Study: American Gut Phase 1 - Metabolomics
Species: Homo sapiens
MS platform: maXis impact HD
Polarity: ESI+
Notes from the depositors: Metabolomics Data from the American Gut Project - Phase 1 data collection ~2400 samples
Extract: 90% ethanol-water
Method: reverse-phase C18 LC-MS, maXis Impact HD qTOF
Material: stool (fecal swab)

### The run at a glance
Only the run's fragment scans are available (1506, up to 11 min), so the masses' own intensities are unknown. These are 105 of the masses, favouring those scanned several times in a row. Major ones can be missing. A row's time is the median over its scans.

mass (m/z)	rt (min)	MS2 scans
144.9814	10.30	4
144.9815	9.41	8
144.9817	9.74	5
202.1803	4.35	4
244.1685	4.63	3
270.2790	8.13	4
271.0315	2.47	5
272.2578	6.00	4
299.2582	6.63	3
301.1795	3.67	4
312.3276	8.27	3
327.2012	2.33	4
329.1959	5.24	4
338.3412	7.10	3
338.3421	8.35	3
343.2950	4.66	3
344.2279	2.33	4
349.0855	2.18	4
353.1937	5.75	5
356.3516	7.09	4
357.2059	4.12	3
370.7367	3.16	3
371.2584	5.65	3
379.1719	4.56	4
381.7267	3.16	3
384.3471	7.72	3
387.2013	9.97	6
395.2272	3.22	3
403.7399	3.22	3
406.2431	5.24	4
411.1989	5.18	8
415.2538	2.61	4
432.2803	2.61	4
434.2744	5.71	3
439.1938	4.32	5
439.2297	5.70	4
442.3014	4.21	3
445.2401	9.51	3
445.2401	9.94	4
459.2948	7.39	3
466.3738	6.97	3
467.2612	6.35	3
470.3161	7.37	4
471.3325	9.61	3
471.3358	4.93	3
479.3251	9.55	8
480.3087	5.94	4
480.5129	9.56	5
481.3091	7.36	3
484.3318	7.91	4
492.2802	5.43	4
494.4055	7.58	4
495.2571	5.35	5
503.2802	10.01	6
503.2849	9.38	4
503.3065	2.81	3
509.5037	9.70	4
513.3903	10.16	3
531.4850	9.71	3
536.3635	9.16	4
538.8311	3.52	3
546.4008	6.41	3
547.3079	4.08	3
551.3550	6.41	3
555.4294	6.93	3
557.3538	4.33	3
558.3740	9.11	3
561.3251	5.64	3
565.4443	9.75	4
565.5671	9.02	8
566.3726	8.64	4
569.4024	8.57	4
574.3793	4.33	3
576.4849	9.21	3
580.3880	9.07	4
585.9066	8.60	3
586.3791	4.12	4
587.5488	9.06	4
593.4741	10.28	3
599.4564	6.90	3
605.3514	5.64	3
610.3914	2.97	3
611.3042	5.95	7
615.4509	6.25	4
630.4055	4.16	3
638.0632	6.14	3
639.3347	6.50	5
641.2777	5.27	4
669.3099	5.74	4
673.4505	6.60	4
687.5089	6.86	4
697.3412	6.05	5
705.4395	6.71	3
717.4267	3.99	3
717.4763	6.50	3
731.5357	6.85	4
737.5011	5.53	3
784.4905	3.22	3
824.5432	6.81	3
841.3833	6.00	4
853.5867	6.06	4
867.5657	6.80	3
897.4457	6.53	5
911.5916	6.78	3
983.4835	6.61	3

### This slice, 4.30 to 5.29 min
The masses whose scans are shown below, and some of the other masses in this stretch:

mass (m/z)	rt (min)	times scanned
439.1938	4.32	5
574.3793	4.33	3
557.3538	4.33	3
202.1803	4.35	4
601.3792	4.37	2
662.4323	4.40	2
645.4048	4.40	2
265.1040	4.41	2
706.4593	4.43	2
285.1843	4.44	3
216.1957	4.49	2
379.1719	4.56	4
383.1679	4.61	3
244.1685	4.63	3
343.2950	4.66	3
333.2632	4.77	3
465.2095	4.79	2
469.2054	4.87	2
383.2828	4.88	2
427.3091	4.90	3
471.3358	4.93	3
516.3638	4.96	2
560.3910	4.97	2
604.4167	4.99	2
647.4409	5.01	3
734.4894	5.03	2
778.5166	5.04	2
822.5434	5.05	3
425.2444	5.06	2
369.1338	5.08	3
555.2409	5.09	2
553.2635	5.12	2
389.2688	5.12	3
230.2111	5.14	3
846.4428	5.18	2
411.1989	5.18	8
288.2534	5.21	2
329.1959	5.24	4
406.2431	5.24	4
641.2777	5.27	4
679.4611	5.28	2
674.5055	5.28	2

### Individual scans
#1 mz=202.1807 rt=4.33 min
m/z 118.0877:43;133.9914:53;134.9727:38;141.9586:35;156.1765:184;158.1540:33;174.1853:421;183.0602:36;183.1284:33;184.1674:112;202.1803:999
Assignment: Losses from the precursor: CO to 174.1853. Ion C11H24NO2+, likely [M+H]+ of C11H23NO2; structure open. This scan alone may not settle the call.

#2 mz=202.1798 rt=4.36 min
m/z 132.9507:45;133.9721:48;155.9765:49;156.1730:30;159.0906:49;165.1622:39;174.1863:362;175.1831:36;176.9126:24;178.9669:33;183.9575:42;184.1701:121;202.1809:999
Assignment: Losses from the precursor: H2O to 184.1701. Ion formula C11H24NO2+; adduct and structure open. This scan alone may not settle the call.

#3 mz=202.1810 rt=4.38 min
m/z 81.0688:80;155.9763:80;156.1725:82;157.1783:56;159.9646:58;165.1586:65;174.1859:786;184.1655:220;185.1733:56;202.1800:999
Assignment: Losses from the precursor: CO to 174.1859. Ion C11H24NO2+, likely [M+H]+ of C11H23NO2; structure open. This scan alone may not settle the call.

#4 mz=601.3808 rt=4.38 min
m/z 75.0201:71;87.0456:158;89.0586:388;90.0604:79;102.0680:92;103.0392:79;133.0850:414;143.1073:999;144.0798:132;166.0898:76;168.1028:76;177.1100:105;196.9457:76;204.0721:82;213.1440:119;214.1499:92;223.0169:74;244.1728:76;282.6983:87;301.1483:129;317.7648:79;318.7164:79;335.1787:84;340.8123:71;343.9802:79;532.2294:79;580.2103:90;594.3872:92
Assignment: Assigned product ions: 301.1483 C11H25O9+, 143.1073 C8H15O2+, 133.0850 C6H13O3+, 103.0392 C4H7O3+, 89.0586 C4H9O2+. Best ion formula, uncertain: C28H57O13+.

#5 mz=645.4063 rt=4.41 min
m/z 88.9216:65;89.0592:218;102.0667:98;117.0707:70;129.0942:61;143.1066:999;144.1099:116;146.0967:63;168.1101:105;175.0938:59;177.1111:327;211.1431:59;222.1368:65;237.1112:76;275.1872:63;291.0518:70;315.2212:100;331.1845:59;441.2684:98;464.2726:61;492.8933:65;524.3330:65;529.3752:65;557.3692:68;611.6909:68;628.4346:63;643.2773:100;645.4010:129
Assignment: Assigned ions: 441.2684 C20H41O10+, 177.1111 C8H17O4+, 143.1066 C8H15O2+, 89.0592 C4H9O2+. Best ion formula, uncertain: C30H61O14+.
Ranked candidates for C30H60O14 [M+H]+:
CCCCCC(=O)OCCOCCOCCOCCOCCOCCOCCOCCOCCOCCOCCOCCO (14%)
none of these (86%)

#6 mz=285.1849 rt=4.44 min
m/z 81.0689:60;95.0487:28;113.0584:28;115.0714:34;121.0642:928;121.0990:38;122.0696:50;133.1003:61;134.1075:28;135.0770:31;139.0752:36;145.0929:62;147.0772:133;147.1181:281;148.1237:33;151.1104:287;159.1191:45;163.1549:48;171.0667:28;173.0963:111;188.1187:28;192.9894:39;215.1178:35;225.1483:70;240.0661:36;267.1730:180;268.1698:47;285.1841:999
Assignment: Losses from the precursor: H2O to 267.1730. [M+H]+ of C19H24O2; a weak lead is Androsta-1,4-Dien-3,17-Dione, CC12C=CC(=O)C=C1CCC1C2CCC2(C)C(=O)CCC12 or something close to it. This scan alone may not settle the call.
Ranked candidates for C19H24O2 [M+H]+:
Androsta-1,4-Dien-3,17-Dione, CC12C=CC(=O)C=C1CCC1C2CCC2(C)C(=O)CCC12 (31%)
CC12CCC3C(CCC4=CC(=O)C=CC43C)C1CC(=O)C2 (14%)
none of these (55%)

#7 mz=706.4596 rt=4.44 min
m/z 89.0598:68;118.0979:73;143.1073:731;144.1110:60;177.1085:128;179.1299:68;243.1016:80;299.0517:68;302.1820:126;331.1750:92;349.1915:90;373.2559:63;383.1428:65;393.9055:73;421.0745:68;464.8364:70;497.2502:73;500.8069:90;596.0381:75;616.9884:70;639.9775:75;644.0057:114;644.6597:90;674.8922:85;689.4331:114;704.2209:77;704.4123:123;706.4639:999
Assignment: Losses from the precursor: NH3 to 689.4331. Small ions: 143.1073 C8H15O2+, 118.0979 C4H12N3O+, 89.0598 C4H9O2+. Candidate ion formulas, none certain: C38H64N3O9+ 0.12.

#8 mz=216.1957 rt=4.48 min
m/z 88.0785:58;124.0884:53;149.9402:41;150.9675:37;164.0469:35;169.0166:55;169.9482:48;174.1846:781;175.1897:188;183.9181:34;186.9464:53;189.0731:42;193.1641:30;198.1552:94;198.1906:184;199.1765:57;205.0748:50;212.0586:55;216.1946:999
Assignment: Losses from the precursor: C2H2O to 174.1846. Ion C12H26NO2+, likely [M+H]+ of C12H25NO2; structure open.
Ranked candidates for C12H25NO2 [M+H]+:
CC(=O)NCCCCCCCCCCO (in silico) (7%)
N-ethyl-N-(8-hydroxyoctyl)acetamide, CCN(CCCCCCCCO)C(C)=O (5%)
none of these (88%)

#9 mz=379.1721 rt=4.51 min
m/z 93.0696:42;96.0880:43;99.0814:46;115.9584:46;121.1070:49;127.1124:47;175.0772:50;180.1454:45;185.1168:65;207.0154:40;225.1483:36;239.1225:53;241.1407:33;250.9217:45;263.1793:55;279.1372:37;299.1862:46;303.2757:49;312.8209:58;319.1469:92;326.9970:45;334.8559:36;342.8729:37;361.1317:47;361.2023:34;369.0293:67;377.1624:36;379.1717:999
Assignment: Best ion formula, uncertain: C18H28NaO7+. This scan alone may not settle the call.

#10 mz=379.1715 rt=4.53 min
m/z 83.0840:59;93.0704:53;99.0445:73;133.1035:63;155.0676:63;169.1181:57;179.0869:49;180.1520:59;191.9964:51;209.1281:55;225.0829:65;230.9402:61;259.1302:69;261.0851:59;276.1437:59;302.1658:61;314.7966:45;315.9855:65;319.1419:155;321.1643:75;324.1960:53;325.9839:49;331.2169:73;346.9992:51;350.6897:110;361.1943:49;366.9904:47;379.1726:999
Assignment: Best ion formula, uncertain: C18H28NaO7+. This scan alone may not settle the call.

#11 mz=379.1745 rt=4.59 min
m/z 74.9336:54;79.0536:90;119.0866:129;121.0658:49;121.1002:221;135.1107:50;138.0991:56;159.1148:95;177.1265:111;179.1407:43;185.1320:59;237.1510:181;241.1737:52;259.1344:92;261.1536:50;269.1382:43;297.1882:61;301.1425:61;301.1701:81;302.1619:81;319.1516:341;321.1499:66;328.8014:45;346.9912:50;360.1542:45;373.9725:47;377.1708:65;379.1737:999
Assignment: Losses from the precursor: C2H4O2 to 319.1516. Ion formula C18H28NaO7+; adduct and structure open. This scan alone may not settle the call.

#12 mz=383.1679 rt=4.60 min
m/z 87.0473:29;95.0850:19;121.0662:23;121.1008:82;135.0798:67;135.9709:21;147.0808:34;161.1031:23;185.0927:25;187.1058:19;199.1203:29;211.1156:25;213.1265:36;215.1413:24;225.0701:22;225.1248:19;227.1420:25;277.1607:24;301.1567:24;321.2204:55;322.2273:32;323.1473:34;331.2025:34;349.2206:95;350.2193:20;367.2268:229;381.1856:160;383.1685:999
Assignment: Losses from the precursor: C2H4O2 to 323.1473. Best ion formula, uncertain: C17H28NaO8+. This scan alone may not settle the call.

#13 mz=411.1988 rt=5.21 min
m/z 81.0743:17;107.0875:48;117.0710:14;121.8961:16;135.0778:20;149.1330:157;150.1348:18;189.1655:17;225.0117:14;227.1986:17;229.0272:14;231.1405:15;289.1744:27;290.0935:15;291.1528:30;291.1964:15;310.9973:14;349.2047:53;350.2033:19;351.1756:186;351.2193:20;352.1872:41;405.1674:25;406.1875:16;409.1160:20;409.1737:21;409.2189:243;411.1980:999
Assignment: Losses from the precursor: C2H4O2 to 351.1756. Best ion formula, uncertain: C19H32NaO8+. This scan alone may not settle the call.

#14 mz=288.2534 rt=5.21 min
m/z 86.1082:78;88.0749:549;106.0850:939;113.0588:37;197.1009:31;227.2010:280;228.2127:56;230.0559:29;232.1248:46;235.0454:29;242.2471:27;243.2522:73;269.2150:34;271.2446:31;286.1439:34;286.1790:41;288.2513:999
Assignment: Ion formula C16H34NO3+; adduct and structure open. This scan alone may not settle the call.

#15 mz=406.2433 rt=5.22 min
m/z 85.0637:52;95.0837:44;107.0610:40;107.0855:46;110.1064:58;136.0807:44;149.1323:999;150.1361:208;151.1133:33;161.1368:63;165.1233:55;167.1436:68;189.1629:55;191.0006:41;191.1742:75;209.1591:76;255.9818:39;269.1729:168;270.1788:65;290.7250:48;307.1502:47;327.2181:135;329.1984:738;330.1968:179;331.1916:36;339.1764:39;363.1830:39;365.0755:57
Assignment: Best ion formula, uncertain: C19H36NO8+. This scan alone may not settle the call.

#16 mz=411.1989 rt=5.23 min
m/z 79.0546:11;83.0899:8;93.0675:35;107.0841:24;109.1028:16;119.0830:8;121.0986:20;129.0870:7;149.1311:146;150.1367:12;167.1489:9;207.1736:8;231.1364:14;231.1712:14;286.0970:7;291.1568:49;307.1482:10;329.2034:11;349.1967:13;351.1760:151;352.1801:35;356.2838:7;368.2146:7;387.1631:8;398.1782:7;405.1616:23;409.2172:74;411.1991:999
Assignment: Losses from the precursor: C2H4O2 to 351.1760. Ion formula C19H32NaO8+; adduct and structure open. This scan alone may not settle the call.

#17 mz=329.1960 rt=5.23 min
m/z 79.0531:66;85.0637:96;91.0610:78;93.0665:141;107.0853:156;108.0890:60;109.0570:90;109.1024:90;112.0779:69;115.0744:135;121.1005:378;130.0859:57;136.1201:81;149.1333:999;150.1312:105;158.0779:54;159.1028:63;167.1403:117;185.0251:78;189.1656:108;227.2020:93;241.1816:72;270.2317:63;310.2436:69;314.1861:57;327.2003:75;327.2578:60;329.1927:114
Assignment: Losses from the precursor: C6H12O6 to 149.1333. Ion formula C17H29O6+; adduct and structure open. This scan alone may not settle the call.

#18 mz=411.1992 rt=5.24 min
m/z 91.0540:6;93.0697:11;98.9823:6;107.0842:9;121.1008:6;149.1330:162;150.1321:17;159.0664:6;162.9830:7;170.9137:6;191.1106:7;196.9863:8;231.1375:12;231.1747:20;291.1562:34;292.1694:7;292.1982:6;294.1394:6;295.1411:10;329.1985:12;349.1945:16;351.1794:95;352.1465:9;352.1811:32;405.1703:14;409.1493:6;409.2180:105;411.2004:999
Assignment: Ion formula C19H32NaO8+; adduct and structure open. This scan alone may not settle the call.

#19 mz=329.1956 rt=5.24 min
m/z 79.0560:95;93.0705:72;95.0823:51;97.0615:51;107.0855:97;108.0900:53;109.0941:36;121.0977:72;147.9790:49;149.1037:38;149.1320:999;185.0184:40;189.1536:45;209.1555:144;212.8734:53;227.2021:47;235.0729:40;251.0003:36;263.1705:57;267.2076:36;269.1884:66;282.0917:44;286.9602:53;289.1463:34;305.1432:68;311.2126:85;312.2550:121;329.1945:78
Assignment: Losses from the precursor: C6H12O6 to 149.1320. Ion C17H29O6+, likely [M+H]+ of C17H28O6; structure open. Likely class: Carboxylic acids and derivatives. This scan alone may not settle the call.

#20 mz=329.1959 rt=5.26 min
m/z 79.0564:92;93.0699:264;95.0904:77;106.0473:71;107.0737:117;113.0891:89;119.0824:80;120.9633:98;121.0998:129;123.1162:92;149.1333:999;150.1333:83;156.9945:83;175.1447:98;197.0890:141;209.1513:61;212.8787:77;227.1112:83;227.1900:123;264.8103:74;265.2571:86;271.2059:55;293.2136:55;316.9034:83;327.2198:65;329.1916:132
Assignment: Losses from the precursor: C6H12O6 to 149.1333. Ion formula C17H29O6+; adduct and structure open. This scan alone may not settle the call.

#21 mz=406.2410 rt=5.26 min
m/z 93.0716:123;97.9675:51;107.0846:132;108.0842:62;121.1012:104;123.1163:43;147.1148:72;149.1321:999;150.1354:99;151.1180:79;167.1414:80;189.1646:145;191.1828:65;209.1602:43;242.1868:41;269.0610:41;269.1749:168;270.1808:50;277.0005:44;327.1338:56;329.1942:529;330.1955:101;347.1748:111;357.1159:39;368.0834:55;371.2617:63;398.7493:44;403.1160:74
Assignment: Best ion formula, uncertain: C19H36NO8+. This scan alone may not settle the call.

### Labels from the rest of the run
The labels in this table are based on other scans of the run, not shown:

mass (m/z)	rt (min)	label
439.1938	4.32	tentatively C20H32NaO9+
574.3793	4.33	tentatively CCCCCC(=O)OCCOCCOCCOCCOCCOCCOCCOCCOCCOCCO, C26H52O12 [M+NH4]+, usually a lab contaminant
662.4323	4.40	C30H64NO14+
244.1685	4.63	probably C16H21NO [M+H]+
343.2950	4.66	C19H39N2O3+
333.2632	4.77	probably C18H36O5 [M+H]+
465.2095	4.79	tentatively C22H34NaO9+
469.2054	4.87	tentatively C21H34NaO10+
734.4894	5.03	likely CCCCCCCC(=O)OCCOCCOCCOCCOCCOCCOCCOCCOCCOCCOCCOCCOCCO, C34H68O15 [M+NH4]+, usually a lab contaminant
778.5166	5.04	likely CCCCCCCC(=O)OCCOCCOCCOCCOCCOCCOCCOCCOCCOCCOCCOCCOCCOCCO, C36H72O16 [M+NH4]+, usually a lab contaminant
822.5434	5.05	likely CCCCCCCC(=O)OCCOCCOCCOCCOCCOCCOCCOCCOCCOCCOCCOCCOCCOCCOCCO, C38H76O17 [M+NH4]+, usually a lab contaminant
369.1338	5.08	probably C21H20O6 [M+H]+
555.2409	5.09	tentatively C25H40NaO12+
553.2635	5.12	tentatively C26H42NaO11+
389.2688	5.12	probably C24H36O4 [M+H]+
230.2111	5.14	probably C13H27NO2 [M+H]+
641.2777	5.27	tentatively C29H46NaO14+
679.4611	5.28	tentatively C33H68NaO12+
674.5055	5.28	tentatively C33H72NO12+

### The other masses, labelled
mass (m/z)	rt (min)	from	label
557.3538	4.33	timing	probably [M+H]+ of the molecule that gives 574.3793 (tentatively CCCCCC(=O)OCCOCCOCCOCCOCCOCCOCCOCCOCCOCCO), usually a lab contaminant
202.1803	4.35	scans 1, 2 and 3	probably C11H23NO2 [M+H]+
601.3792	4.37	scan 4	tentatively C28H57O13+
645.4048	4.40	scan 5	tentatively C30H61O14+
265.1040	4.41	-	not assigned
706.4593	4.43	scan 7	not assigned
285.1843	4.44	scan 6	tentatively Androsta-1,4-Dien-3,17-Dione or an isomer, C19H24O2 [M+H]+
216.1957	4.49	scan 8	probably C12H25NO2 [M+H]+
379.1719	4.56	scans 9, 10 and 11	tentatively C18H28NaO7+
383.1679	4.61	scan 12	tentatively C17H28NaO8+
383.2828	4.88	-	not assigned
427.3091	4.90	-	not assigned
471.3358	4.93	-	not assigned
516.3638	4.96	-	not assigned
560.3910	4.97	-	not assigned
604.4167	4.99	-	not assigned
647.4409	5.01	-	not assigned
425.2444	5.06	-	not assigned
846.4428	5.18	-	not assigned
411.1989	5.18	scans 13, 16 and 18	tentatively C19H32NaO8+
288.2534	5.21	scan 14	probably C16H34NO3+
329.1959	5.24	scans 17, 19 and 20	probably C17H28O6 [M+H]+
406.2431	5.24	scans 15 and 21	tentatively C19H36NO8+

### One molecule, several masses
- At 4.33 min, 2 masses probably come from one molecule, tentatively CCCCCC(=O)OCCOCCOCCOCCOCCOCCOCCOCCOCCOCCO (C26H52O12), usually a lab contaminant: 574.3793 [M+NH4]+ and 557.3538 [M+H]+.